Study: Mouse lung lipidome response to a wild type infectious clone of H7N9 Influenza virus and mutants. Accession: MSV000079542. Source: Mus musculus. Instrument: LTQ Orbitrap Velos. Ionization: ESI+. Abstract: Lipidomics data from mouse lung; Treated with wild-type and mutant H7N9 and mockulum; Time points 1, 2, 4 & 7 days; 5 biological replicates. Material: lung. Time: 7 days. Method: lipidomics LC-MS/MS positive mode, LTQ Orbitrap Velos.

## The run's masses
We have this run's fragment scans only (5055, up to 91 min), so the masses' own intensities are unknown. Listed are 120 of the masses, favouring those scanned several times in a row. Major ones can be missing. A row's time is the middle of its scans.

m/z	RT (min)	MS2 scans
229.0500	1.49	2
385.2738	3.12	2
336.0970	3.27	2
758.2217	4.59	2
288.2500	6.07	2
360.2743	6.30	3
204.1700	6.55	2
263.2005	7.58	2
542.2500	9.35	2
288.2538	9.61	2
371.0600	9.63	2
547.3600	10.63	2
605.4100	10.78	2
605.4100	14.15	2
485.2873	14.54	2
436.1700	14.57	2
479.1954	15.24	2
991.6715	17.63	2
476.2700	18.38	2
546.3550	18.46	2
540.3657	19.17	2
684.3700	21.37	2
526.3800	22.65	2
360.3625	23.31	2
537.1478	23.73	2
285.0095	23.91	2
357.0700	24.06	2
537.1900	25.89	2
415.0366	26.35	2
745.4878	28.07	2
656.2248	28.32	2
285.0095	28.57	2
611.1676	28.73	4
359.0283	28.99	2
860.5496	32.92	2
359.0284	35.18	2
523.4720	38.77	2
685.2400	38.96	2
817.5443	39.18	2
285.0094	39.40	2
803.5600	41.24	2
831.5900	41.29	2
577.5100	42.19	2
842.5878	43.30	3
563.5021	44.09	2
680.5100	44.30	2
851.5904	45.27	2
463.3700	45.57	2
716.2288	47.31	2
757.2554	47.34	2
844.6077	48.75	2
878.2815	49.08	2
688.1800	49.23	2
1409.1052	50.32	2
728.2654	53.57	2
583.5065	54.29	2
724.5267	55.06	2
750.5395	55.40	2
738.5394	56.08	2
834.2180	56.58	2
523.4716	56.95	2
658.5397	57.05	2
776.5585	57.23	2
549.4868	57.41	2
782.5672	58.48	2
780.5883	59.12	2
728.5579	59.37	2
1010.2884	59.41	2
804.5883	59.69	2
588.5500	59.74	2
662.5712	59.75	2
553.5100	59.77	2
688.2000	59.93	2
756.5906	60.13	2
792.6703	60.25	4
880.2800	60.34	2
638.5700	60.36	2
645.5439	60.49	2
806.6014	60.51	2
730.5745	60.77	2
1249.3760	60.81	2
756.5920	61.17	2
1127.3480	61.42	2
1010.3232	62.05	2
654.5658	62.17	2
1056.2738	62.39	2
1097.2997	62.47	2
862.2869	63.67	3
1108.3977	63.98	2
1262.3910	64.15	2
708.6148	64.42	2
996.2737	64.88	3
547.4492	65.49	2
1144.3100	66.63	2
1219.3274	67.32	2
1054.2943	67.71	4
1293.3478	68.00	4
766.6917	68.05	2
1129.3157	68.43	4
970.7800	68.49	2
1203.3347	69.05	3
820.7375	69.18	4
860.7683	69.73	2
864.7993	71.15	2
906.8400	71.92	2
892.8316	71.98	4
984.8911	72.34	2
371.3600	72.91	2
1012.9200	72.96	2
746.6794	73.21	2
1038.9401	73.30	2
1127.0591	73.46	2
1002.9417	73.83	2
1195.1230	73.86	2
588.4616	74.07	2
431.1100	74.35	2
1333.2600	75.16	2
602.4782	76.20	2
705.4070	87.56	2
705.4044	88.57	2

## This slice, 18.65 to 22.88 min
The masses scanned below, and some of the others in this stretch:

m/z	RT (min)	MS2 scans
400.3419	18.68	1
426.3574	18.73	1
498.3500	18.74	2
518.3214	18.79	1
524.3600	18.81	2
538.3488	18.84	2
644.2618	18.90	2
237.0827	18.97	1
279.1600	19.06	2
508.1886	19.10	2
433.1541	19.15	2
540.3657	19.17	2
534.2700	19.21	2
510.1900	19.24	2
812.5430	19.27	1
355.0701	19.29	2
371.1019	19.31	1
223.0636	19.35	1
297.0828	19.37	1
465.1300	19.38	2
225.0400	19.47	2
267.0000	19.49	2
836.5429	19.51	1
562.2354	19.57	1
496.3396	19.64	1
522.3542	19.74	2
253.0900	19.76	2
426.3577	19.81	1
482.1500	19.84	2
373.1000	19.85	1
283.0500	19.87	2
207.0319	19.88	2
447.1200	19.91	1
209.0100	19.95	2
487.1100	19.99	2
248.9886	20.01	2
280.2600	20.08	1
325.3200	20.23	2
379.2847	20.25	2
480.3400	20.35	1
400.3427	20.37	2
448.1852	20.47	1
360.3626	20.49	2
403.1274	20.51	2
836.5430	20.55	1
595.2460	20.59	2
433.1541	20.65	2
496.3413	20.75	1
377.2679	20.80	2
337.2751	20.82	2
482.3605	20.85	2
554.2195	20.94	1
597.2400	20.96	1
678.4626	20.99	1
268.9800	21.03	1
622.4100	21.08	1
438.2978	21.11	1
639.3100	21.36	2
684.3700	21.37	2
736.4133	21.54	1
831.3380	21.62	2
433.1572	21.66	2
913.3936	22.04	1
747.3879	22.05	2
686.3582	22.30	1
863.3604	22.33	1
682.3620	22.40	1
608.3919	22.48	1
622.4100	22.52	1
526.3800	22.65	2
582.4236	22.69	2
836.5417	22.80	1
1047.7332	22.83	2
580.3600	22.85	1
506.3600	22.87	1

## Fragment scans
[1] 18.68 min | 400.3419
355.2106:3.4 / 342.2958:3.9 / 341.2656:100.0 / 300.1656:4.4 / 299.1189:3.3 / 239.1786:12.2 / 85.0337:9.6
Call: Tentative composition C23H46NO4+.

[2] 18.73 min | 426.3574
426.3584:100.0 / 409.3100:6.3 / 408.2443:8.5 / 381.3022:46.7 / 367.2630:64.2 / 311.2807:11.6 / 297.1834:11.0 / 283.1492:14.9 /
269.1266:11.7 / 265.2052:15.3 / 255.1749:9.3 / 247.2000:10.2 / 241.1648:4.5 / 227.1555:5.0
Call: The ion is C25H48NO4+. A better scan would help confirm this.

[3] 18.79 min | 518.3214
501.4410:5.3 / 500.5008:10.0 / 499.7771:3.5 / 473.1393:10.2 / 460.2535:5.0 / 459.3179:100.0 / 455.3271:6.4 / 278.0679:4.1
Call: Tentative composition C24H50NNaO7P+.

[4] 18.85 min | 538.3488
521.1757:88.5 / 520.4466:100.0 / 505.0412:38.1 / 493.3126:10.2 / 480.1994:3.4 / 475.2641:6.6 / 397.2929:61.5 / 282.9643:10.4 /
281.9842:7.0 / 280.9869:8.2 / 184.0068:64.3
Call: Tentative composition C26H53NO8P+. Some main peaks are unassigned, so the spectrum may be mixed.

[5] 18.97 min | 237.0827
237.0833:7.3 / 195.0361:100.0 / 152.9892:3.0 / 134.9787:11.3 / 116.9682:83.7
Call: Likely inorganic or metal-containing ion. Confidence 0.93.

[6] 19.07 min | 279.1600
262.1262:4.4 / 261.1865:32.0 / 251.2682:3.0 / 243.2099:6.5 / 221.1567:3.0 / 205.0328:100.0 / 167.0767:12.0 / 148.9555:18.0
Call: The ion is C16H23O4+. A better scan would help confirm this. Some main peaks are unassigned, so the spectrum may be mixed.

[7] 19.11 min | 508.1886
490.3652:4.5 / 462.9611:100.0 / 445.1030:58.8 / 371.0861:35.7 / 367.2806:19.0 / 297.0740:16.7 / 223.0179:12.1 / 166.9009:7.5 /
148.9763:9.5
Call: Likely siloxane background ion. A better scan would help confirm this. Confidence 0.93.

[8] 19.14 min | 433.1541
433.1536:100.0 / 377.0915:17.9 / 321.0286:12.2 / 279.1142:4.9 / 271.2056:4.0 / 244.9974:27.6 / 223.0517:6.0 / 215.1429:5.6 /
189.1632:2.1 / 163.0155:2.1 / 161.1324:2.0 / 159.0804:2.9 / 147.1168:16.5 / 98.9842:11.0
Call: Losses from the precursor: C4H8 to 377.0915. Low-mass fragments fit 161.1324 C12H17+, 147.1168 C11H15+.

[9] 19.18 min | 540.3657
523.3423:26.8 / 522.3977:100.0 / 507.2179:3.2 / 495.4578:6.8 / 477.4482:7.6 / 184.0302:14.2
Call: The ion is C26H55NO8P+. A better scan would help confirm this. Some main peaks are unassigned, so the spectrum may be mixed.

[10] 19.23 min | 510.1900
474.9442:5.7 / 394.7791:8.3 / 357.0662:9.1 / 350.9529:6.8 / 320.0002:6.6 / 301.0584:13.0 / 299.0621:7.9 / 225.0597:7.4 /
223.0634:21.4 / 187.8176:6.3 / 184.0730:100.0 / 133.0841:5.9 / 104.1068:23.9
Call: Formula C24H24FN7O5 ([M+H]+), rings plus double bonds: 16. No structure assigned.
Peak formulas, by exact mass:
  104.1068: C5H14NO+
  223.0634: C9H8FN4O2+
  301.0584: C13H9N4O5+
  357.0662: C21H10FN2O3+

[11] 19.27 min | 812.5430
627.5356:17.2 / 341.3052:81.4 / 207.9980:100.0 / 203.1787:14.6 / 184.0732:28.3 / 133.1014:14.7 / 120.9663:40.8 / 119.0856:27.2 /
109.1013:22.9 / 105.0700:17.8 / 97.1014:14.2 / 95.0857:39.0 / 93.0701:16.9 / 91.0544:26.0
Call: C44H78NO10P, seen as [M+H]+: PS 38:4.
Peak formulas, by exact mass:
  91.0544: C7H7+
  93.0701: C7H9+
  95.0857: C7H11+
  97.1014: C7H13+
  105.0700: C8H9+
  109.1013: C8H13+
  119.0856: C9H11+
  133.1014: C10H13+
  184.0732: C5H15NO4P+
  203.1787: C15H23+
  341.3052: C21H41O3+
  627.5356: C41H71O4+

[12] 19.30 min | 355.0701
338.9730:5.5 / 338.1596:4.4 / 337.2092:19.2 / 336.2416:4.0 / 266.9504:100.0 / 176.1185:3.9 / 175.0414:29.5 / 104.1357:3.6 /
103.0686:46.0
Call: Likely siloxane background ion. A better scan would help confirm this. Confidence 0.93.

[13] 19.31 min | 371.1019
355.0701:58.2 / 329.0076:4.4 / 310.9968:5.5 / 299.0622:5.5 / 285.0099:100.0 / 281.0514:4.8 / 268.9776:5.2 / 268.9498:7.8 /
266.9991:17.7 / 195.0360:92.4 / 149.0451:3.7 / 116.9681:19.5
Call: Likely siloxane background ion. Confidence 0.95.

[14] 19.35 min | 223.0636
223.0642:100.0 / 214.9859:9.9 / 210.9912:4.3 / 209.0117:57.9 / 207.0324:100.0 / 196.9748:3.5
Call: Likely siloxane background ion. Confidence 0.95.

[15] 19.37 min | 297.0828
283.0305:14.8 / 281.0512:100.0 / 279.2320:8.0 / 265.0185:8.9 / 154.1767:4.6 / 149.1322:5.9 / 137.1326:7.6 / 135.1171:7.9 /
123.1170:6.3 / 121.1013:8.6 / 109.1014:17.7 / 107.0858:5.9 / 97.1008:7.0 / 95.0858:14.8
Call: Likely siloxane background ion. Confidence 0.95.

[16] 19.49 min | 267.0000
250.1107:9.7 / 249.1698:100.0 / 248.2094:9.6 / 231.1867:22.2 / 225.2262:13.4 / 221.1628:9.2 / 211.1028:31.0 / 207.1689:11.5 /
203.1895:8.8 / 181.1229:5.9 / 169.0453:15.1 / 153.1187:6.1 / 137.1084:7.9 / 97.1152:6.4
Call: Likely inorganic or metal-containing ion. A better scan would help confirm this. Confidence 0.72.

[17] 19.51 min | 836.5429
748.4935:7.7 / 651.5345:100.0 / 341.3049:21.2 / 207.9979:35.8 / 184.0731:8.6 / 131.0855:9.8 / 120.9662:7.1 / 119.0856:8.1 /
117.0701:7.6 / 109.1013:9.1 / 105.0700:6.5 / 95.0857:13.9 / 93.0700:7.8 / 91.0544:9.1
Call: PS 40:6, C46H78NO10P, [M+H]+; phosphatidylserine by its class-specific fragments.
Peak formulas, by exact mass:
  91.0544: C7H7+
  93.0700: C7H9+
  95.0857: C7H11+
  105.0700: C8H9+
  109.1013: C8H13+
  117.0701: C9H9+
  119.0856: C9H11+
  131.0855: C10H11+
  341.3049: C21H41O3+
  748.4935: C42H71NO8P+ loss of C4H8O2

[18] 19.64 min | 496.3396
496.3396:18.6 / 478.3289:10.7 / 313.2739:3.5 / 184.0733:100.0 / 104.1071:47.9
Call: Fragments are those of a lysophosphatidylcholine. Mass fits LPC 16:0, C24H50NO7P, as [M+H]+.
Peak formulas, by exact mass:
  104.1071: C5H14NO+
  184.0733: C5H15NO4P+
  478.3289: C24H49NO6P+ loss of H2O
  496.3396: C24H51NO7P+ precursor

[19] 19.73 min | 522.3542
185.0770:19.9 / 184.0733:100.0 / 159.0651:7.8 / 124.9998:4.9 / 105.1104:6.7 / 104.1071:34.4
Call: Fragments are those of a lysophosphatidylcholine. Mass fits LPC 18:1, C26H52NO7P, as [M+H]+.
Peak formulas, by exact mass:
  104.1071: C5H14NO+
  124.9998: C2H6O4P+
  159.0651: C7H11O4+
  184.0733: C5H15NO4P+

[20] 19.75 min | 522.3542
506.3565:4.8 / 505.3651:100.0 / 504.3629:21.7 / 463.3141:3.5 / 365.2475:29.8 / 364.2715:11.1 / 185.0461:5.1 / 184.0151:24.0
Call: The ion is C26H53NO7P+. A better scan would help confirm this. Some main peaks are unassigned, so the spectrum may be mixed.

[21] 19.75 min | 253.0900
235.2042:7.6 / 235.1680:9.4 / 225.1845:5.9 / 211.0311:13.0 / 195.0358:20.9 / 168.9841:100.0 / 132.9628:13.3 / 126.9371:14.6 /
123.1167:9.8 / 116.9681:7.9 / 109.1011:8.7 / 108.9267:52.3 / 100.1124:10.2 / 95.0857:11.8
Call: Low-mass fragments fit 123.1167 C9H15+, 109.1011 C8H13+, 95.0857 C7H11+.

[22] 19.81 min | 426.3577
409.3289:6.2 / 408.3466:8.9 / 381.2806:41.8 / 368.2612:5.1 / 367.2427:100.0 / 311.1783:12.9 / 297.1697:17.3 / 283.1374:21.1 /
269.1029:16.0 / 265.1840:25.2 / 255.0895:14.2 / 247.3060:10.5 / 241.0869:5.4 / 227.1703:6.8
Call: Tentative composition C25H48NO4+. Some main peaks are unassigned, so the spectrum may be mixed.

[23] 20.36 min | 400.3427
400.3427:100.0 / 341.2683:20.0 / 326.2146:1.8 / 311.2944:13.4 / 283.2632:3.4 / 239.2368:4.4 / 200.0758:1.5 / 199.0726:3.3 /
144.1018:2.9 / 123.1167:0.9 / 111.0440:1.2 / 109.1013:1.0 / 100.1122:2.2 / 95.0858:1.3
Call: The ion is C23H46NO4+. Confidence 1.00.
Peak formulas, by exact mass:
  95.0858: C7H11+
  100.1122: C6H14N+
  109.1013: C8H13+
  111.0440: C6H7O2+
  123.1167: C9H15+
  144.1018: C7H14NO2+
  239.2368: C16H31O+
  283.2632: C18H35O2+
  311.2944: C20H39O2+ loss of C3H7NO2
  341.2683: C20H37O4+ loss of C3H9N
  400.3427: C23H46NO4+ precursor

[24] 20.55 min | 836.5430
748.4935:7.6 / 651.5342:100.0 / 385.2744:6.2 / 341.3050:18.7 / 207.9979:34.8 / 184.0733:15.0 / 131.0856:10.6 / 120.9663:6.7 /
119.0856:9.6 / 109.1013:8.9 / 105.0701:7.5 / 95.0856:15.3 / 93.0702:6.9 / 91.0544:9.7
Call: [M+H]+ of PS 40:6, C46H78NO10P (rule-based lipid annotation).
Peak formulas, by exact mass:
  91.0544: C7H7+
  93.0702: C7H9+
  95.0856: C7H11+
  105.0701: C8H9+
  109.1013: C8H13+
  119.0856: C9H11+
  131.0856: C10H11+
  341.3050: C21H41O3+
  385.2744: C25H37O3+
  748.4935: C42H71NO8P+ loss of C4H8O2

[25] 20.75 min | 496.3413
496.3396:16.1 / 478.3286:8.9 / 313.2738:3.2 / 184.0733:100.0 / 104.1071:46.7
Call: [M+H]+ of LPC 16:0, C24H50NO7P (rule-based lipid annotation).
Peak formulas, by exact mass:
  104.1071: C5H14NO+
  184.0733: C5H15NO4P+
  478.3286: C24H49NO6P+ loss of H2O
  496.3396: C24H51NO7P+ precursor

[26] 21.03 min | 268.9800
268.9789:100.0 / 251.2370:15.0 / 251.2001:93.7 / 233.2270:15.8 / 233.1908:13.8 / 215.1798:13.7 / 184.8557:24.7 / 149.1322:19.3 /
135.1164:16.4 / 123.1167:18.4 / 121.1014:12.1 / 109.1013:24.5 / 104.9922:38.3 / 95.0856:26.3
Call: No confident match or formula.

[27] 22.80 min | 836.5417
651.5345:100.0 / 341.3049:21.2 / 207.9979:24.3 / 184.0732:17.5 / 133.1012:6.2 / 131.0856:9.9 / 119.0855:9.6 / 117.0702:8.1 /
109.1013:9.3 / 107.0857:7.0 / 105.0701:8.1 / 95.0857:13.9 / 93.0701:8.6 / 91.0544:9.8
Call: PS 40:6, C46H78NO10P, [M+H]+; phosphatidylserine by its class-specific fragments.
Peak formulas, by exact mass:
  91.0544: C7H7+
  93.0701: C7H9+
  95.0857: C7H11+
  105.0701: C8H9+
  107.0857: C8H11+
  109.1013: C8H13+
  117.0702: C9H9+
  119.0855: C9H11+
  131.0856: C10H11+
  133.1012: C10H13+
  341.3049: C21H41O3+

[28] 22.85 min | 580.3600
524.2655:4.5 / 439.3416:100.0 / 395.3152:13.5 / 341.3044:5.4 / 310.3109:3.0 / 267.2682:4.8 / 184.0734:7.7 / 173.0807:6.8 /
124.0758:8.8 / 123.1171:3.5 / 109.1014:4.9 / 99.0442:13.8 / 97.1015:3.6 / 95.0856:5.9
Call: The ion is C28H55NO9P+. Confidence 0.99.
Peak formulas, by exact mass:
  95.0856: C7H11+
  99.0442: C5H7O2+
  109.1014: C8H13+
  124.0758: C7H10NO+
  173.0807: C8H13O4+
  184.0734: C5H15NO4P+
  267.2682: C18H35O+
  341.3044: C21H41O3+
  395.3152: C24H43O4+
  439.3416: C26H47O5+

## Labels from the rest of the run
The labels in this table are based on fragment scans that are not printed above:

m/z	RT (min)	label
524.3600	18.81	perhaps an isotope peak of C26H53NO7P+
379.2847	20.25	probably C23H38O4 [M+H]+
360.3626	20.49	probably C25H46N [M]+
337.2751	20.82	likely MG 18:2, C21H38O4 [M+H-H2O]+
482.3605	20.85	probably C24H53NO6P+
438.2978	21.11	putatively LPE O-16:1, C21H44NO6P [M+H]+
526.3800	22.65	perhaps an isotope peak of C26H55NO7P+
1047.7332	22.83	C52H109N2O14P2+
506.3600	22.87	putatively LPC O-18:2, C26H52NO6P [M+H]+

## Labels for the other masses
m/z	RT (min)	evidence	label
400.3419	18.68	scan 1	tentatively C23H46NO4+
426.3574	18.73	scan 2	probably C25H48NO4+
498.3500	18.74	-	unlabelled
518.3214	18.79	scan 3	tentatively C24H50NNaO7P+
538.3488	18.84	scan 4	tentatively C26H53NO8P+ (the spectrum may be mixed)
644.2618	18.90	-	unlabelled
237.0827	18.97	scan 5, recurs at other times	probably an inorganic or metal-containing ion (perhaps background, or a peak's tail)
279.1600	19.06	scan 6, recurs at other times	probably C16H23O4+ (the spectrum may be mixed) (perhaps background, or a peak's tail)
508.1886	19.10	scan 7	probably a siloxane background ion
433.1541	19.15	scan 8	unlabelled
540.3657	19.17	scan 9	probably C26H55NO8P+ (the spectrum may be mixed)
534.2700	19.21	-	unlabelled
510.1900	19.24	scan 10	probably C24H24FN7O5 [M+H]+
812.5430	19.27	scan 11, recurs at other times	putatively PS 38:4, C44H78NO10P [M+H]+ (perhaps background, or a peak's tail)
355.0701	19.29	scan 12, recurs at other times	probably a siloxane background ion (perhaps background, or a peak's tail)
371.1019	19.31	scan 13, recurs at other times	probably a siloxane background ion (perhaps background, or a peak's tail)
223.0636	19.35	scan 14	probably a siloxane background ion
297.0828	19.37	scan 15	probably a siloxane background ion
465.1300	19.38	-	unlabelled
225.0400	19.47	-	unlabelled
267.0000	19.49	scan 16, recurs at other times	probably an inorganic or metal-containing ion (perhaps background, or a peak's tail)
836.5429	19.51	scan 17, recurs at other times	PS 40:6, C46H78NO10P [M+H]+ (perhaps background, or a peak's tail)
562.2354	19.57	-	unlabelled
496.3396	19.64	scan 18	LPC 16:0, C24H50NO7P [M+H]+
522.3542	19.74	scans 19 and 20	LPC 18:1, C26H52NO7P [M+H]+
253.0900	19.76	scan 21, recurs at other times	unlabelled (perhaps background, or a peak's tail)
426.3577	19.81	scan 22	tentatively C25H48NO4+ (the spectrum may be mixed)
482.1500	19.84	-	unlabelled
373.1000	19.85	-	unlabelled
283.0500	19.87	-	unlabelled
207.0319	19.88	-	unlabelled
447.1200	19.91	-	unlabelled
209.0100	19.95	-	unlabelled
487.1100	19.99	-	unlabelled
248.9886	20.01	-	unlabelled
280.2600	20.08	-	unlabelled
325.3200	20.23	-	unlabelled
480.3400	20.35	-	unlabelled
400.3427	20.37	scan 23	C23H46NO4+
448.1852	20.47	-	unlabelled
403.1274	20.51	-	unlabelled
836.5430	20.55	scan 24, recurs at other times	PS 40:6, C46H78NO10P [M+H]+ (perhaps background, or a peak's tail)
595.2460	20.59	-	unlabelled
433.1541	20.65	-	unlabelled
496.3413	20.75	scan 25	LPC 16:0, C24H50NO7P [M+H]+
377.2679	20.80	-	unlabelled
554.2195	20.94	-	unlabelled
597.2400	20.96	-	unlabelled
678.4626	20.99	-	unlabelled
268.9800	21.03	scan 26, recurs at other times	unlabelled (perhaps background, or a peak's tail)
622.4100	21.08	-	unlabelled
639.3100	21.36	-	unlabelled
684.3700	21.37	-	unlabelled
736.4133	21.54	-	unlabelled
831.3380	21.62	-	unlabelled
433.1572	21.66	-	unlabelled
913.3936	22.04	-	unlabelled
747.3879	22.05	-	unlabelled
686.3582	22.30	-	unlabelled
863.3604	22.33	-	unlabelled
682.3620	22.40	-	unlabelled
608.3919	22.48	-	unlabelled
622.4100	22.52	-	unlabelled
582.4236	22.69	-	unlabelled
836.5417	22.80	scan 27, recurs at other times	PS 40:6, C46H78NO10P [M+H]+ (perhaps background, or a peak's tail)
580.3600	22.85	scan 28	C28H55NO9P+